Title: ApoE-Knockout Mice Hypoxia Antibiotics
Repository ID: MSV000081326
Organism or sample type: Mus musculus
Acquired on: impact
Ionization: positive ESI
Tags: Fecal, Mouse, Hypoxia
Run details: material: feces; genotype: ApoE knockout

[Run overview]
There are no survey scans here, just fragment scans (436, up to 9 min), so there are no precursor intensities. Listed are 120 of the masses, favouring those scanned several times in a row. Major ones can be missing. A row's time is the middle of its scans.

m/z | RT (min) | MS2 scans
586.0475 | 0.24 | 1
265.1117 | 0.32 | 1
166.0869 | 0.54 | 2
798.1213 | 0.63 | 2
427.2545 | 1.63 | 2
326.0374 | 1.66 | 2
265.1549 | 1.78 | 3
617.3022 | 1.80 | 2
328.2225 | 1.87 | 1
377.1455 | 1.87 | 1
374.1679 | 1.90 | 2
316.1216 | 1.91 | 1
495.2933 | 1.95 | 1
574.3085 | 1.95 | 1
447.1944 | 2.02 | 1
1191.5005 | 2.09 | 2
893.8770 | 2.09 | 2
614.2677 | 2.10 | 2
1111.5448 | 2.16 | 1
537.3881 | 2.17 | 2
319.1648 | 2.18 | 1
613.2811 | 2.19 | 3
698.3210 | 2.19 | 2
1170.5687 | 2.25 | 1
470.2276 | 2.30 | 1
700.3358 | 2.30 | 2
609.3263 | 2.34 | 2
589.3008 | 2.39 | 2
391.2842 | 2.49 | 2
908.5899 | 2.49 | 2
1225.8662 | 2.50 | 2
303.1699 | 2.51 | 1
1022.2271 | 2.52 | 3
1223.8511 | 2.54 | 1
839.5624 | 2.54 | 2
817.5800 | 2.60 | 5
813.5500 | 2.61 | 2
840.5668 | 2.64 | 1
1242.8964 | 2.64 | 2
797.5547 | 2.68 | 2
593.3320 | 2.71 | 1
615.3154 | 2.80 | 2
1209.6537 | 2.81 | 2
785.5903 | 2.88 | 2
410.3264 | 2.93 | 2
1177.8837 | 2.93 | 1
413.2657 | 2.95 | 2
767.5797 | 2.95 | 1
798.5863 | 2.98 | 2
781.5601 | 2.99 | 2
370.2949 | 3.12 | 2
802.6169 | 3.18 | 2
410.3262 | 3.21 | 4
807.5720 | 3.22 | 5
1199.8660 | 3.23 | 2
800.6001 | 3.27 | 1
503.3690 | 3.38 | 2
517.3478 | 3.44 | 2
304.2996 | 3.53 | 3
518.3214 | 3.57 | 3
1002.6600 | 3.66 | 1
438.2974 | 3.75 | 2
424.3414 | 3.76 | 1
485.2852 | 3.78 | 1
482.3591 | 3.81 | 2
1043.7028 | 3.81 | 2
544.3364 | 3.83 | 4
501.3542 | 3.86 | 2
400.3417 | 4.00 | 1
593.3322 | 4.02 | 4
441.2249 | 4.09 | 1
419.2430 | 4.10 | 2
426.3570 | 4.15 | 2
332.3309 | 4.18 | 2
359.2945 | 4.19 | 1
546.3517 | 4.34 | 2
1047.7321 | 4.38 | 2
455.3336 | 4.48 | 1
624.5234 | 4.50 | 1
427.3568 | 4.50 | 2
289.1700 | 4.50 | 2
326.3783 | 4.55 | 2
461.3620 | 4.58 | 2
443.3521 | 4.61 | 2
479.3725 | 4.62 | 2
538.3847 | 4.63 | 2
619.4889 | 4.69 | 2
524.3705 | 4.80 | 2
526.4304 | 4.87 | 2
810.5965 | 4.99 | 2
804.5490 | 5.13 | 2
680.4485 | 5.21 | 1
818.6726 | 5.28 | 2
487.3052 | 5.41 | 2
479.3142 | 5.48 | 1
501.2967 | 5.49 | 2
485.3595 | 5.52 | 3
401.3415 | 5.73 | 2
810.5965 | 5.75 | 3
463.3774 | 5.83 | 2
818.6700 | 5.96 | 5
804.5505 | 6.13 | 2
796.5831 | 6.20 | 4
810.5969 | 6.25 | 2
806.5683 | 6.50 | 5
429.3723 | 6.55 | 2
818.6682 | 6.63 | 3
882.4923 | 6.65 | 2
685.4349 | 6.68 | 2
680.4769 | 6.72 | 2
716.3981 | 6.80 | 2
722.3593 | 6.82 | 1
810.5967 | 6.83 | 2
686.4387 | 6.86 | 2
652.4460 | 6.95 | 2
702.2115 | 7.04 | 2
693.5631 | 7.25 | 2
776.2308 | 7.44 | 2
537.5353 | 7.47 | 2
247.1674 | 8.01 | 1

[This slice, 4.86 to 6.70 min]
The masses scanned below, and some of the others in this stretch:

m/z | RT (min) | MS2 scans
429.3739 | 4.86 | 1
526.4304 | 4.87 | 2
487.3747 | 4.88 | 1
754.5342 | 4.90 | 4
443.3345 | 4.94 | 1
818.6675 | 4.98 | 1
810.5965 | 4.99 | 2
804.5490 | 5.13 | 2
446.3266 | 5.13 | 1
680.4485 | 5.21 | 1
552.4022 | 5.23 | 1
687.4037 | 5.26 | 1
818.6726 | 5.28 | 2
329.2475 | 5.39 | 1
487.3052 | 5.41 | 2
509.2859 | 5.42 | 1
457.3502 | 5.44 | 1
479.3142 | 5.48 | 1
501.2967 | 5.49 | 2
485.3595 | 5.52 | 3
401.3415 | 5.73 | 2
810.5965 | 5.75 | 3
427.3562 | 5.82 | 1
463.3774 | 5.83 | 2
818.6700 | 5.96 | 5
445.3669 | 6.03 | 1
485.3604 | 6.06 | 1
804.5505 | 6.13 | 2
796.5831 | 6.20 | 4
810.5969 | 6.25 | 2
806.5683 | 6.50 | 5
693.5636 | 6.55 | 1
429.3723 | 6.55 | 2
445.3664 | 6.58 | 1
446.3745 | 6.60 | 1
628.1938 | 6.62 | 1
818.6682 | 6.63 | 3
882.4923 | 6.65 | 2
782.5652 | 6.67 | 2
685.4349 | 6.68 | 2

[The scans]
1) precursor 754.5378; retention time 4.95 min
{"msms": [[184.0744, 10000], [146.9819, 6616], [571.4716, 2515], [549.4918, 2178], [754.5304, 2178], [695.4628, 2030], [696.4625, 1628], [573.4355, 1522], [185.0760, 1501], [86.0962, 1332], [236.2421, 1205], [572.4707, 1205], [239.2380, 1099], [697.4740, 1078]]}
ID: Likely the lipid PC 34:4 (C42H77NO8P, [M]+). (p = 0.76).
Peak assignments: 86.0962 = C5H12N+ | 239.2380 = C16H31O+ | 571.4716 = C37H63O4+ | 572.4707 = C36H62NO4+ | 695.4628 = C39H68O8P+ | 696.4625 = C38H67NO8P+ | 754.5304 = C42H77NO8P+ precursor

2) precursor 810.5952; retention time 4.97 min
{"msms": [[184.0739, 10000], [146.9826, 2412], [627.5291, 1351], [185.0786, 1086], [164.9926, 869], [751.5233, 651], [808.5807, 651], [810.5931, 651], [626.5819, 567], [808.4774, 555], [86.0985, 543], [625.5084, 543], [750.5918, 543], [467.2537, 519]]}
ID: Likely the lipid PC 38:4 (C46H84NO8P, [M+H]+). (p = 0.84).
Peak assignments: 184.0739 = C5H15NO4P+ | 467.2537 = C25H40O6P+ | 751.5233 = C43H76O8P+ | 810.5931 = C46H85NO8P+ precursor

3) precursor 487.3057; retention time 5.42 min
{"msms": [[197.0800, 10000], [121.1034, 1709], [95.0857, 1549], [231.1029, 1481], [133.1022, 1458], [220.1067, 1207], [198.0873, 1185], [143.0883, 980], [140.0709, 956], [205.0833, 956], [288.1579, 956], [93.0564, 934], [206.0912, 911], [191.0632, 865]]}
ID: Tentative composition C29H43O6+. A better scan would help confirm this. (p = 0.89).
Peak assignments: 95.0857 = C7H11+ | 133.1022 = C10H13+ | 197.0800 = C10H13O4+ | 231.1029 = C14H15O3+

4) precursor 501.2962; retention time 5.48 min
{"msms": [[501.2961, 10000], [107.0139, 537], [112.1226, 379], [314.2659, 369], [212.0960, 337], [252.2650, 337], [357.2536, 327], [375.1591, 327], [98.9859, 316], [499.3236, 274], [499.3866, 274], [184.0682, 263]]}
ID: Composition C24H47NaO7P+; not identified further. Another ion of the same compound would help confirm this.

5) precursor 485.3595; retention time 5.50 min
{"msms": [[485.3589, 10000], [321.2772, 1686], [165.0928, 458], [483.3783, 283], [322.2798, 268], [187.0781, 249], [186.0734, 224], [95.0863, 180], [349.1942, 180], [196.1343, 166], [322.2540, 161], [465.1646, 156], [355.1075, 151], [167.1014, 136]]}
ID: Tentative composition C29H50NaO4+. Another ion of the same compound would help confirm this. (p = 0.71).
Peak assignments: 95.0863 = C7H11+ | 485.3589 = C29H50NaO4+ precursor

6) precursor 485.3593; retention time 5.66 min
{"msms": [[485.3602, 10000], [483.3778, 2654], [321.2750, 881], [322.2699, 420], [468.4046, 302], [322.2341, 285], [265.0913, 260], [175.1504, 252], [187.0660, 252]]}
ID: Tentative composition C29H50NaO4+. Another ion of the same compound would help confirm this.

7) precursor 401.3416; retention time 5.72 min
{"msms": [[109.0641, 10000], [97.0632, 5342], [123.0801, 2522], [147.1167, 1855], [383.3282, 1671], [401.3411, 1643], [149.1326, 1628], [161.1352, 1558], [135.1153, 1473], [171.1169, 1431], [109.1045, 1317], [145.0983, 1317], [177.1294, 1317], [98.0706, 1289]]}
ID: Ion C27H45O2+, likely [M+H]+ of C27H44O2; structure open. (p = 0.88).
Chance of each structure for C27H44O2 [M+H]+: CC(C)CC(O)CC(C)C1CCC2C3CCC4=CC(=O)CCC4(C)C3CCC12C: 0.35 | CC(C)CCCC(C)C1(O)CCC2C3CCC4=CC(=O)CCC4(C)C3CCC21C: 0.07 | 3-oxocholest-4-en-26-ol, CC(CO)CCCC(C)C1CCC2C3CCC4=CC(=O)CCC4(C)C3CCC12C: 0.05 | not listed: 0.53
Peak assignments: 109.0641 = C7H9O+ | 123.0801 = C8H11O+ | 147.1167 = C11H15+ | 149.1326 = C11H17+ | 171.1169 = C13H15+ | 383.3282 = C27H43O+ | 401.3411 = C27H45O2+ precursor

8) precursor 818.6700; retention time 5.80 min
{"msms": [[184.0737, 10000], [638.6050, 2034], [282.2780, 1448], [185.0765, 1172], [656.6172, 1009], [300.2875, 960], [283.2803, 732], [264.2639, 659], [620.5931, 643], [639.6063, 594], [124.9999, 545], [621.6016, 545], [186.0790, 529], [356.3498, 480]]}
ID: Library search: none. No confident formula. Precursor loses C6H10O5 to 656.6172, C6H12O6 to 638.6050.

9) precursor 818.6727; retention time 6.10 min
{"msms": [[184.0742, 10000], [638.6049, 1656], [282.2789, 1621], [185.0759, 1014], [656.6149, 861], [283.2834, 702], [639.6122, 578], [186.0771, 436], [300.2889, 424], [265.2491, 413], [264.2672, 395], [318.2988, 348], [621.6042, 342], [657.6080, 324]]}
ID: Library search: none. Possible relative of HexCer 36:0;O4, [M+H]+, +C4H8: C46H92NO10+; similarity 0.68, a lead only. No confident formula.

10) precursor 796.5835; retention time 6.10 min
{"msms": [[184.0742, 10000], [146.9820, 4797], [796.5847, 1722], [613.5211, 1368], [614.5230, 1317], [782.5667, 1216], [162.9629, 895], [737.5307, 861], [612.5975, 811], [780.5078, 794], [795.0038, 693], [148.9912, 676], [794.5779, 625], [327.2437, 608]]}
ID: Tentative composition C45H83NO8P+.
Peak assignments: 184.0742 = C5H15NO4P+ | 613.5211 = C40H69O4+ | 614.5230 = C36H73NO4P+ | 782.5667 = C44H81NO8P+

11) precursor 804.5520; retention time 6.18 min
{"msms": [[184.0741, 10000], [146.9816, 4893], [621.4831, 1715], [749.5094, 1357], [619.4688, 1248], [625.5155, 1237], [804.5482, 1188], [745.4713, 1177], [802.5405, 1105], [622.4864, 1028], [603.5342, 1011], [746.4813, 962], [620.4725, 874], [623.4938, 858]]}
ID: Likely the lipid PC 38:7 (C46H78NO8P, [M+H]+). (p = 0.88).
Peak assignments: 184.0741 = C5H15NO4P+ | 603.5342 = C39H71O4+ | 746.4813 = C42H69NO8P+ | 749.5094 = C43H74O8P+ | 804.5482 = C46H79NO8P+ precursor

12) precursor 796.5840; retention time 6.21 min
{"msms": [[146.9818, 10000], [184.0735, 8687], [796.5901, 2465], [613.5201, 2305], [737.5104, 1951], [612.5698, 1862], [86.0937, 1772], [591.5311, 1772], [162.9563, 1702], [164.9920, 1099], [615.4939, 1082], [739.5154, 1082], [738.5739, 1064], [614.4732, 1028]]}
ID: Tentative composition C45H83NO8P+. (p = 0.80).
Peak assignments: 184.0735 = C5H15NO4P+ | 612.5698 = C41H74NO2+ | 613.5201 = C40H69O4+ | 614.4732 = C31H69NO8P+ | 737.5104 = C42H74O8P+ | 796.5901 = C45H83NO8P+ precursor

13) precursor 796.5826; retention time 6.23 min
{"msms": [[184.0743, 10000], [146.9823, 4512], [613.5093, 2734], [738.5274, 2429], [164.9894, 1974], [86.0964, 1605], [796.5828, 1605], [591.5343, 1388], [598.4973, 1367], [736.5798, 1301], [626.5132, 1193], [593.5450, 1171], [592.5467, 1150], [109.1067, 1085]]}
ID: Ion C45H83NO8P+, likely [M+H]+ of C45H82NO8P; structure open. (p = 0.76).
Peak assignments: 86.0964 = C5H12N+ | 591.5343 = C38H71O4+ | 796.5828 = C45H83NO8P+ precursor

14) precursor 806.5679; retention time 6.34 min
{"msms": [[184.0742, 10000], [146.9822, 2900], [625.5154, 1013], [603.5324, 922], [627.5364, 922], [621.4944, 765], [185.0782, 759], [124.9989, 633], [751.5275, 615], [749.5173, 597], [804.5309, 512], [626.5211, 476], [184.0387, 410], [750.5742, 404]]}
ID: A weak lead: PC 38:6, C46H80NO8P, [M+H]+. (p = 0.58).
Peak assignments: 124.9989 = C2H6O4P+ | 184.0387 = C11H6NO2+ | 184.0742 = C5H15NO4P+ | 603.5324 = C39H71O4+ | 627.5364 = C41H71O4+ | 749.5173 = C43H74O8P+ | 750.5742 = C44H81NO6P+ | 751.5275 = C43H76O8P+

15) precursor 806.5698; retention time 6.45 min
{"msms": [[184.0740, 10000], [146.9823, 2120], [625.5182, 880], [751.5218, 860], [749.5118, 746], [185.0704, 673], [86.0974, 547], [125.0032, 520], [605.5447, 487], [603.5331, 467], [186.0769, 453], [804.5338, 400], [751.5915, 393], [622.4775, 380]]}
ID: Ion C46H81NO8P+, likely [M+H]+ of C46H80NO8P; structure open. (p = 0.83).
Peak assignments: 86.0974 = C5H12N+ | 184.0740 = C5H15NO4P+ | 603.5331 = C39H71O4+ | 749.5118 = C43H74O8P+ | 751.5218 = C43H76O8P+

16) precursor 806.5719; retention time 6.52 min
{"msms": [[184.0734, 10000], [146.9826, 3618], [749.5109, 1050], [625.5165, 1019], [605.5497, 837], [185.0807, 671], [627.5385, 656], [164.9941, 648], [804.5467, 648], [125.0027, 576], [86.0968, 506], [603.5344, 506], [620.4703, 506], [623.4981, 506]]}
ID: A weak lead: PC 38:6, C46H80NO8P, [M+H]+. (p = 0.59).
Peak assignments: 86.0968 = C5H12N+ | 164.9941 = C4H6O5P+ | 184.0734 = C5H15NO4P+ | 185.0807 = C9H13O4+ | 603.5344 = C39H71O4+ | 605.5497 = C39H73O4+ | 620.4703 = C33H67NO7P+ | 749.5109 = C43H74O8P+

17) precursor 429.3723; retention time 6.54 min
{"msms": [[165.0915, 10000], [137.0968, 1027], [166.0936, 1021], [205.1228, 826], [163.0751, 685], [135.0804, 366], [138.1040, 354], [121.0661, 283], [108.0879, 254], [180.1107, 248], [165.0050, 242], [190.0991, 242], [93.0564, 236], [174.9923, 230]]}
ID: Ion C29H49O2+, likely [M+H]+ of C29H48O2; structure open. (p = 0.82).
Chance of each structure for C29H48O2 [M+H]+: Cc1c(C)c2c(c(C)c1O)CCC(C)(C=CCC(C)CCCC(C)CCCC(C)C)O2: 0.19 | Cc1c(C)c2c(c(C)c1O)CCC(C)(CCCC(C)CCCC(C)CCC1CC1C)O2: 0.05 | C=C(C)C(CCC(C)CCCC(C)C)CCC1(C)CCc2c(C)c(O)c(C)c(C)c2O1: 0.04 | CCCCCCCCCCCCCC=CCC1(C)CCc2c(C)c(O)c(C)c(C)c2O1: 0.03 | not listed: 0.69
Peak assignments: 137.0968 = C9H13O+ | 163.0751 = C10H11O2+ | 165.0915 = C10H13O2+ | 205.1228 = C13H17O2+

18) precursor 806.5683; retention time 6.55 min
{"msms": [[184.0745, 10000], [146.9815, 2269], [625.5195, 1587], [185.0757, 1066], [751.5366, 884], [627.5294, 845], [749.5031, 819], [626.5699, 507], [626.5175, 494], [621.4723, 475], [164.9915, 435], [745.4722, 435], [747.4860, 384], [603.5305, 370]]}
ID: Ion C46H81NO8P+, likely [M+H]+ of C46H80NO8P; structure open. (p = 0.85)

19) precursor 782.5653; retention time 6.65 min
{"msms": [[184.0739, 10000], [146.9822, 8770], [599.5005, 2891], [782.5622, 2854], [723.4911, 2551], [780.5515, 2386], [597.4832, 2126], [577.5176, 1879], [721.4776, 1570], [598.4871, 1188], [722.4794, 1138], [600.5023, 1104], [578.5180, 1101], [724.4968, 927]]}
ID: Tentative composition C42H82NNaO8P+. (p = 0.64).
Peak assignments: 146.9822 = C2H5NaO4P+ | 578.5180 = C36H68NO4+ | 723.4911 = C39H73NaO8P+ | 782.5622 = C42H82NNaO8P+ precursor

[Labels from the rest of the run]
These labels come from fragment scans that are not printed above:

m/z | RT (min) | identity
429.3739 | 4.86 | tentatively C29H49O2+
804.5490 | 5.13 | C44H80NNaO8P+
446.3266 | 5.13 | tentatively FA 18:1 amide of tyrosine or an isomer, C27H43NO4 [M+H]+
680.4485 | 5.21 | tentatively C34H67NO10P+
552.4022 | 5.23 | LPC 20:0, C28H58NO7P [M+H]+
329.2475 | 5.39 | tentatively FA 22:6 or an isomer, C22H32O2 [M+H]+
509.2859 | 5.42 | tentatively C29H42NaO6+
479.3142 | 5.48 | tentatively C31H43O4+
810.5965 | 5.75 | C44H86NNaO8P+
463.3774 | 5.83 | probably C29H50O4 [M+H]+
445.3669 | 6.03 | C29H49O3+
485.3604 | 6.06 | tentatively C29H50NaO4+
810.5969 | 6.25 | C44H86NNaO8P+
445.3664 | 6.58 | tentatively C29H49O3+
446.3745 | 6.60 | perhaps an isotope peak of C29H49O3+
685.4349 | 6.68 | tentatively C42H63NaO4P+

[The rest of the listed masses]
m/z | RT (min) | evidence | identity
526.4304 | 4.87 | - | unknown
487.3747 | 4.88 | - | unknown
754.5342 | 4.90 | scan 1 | likely PC 34:4, C42H77NO8P [M]+
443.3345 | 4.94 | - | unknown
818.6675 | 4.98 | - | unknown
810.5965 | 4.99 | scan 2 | likely PC 38:4, C46H84NO8P [M+H]+
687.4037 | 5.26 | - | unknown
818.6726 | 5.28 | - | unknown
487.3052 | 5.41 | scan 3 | tentatively C29H43O6+
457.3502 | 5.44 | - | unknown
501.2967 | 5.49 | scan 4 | probably C24H47NaO7P+
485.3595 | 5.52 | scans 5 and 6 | tentatively C29H50NaO4+
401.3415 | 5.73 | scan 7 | probably C27H44O2 [M+H]+
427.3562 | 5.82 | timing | probably [M+H-2H2O]+ of the molecule that gives 463.3774 (C29H50O4)
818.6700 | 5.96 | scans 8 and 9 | unknown
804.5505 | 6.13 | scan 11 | likely PC 38:7, C46H78NO8P [M+H]+
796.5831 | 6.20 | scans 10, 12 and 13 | probably C45H82NO8P [M+H]+
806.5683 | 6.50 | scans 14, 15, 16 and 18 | tentatively PC 38:6, C46H80NO8P [M+H]+
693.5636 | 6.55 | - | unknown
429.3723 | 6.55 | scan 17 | probably C29H48O2 [M+H]+
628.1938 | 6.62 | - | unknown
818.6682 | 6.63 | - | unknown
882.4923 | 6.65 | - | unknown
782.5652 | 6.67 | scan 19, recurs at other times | tentatively C42H82NNaO8P+ (perhaps background, or a peak's tail)

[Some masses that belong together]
- At 5.83 min, 2 masses probably come from one molecule, C29H50O4: 463.3774 [M+H]+ and 427.3562 [M+H-2H2O]+.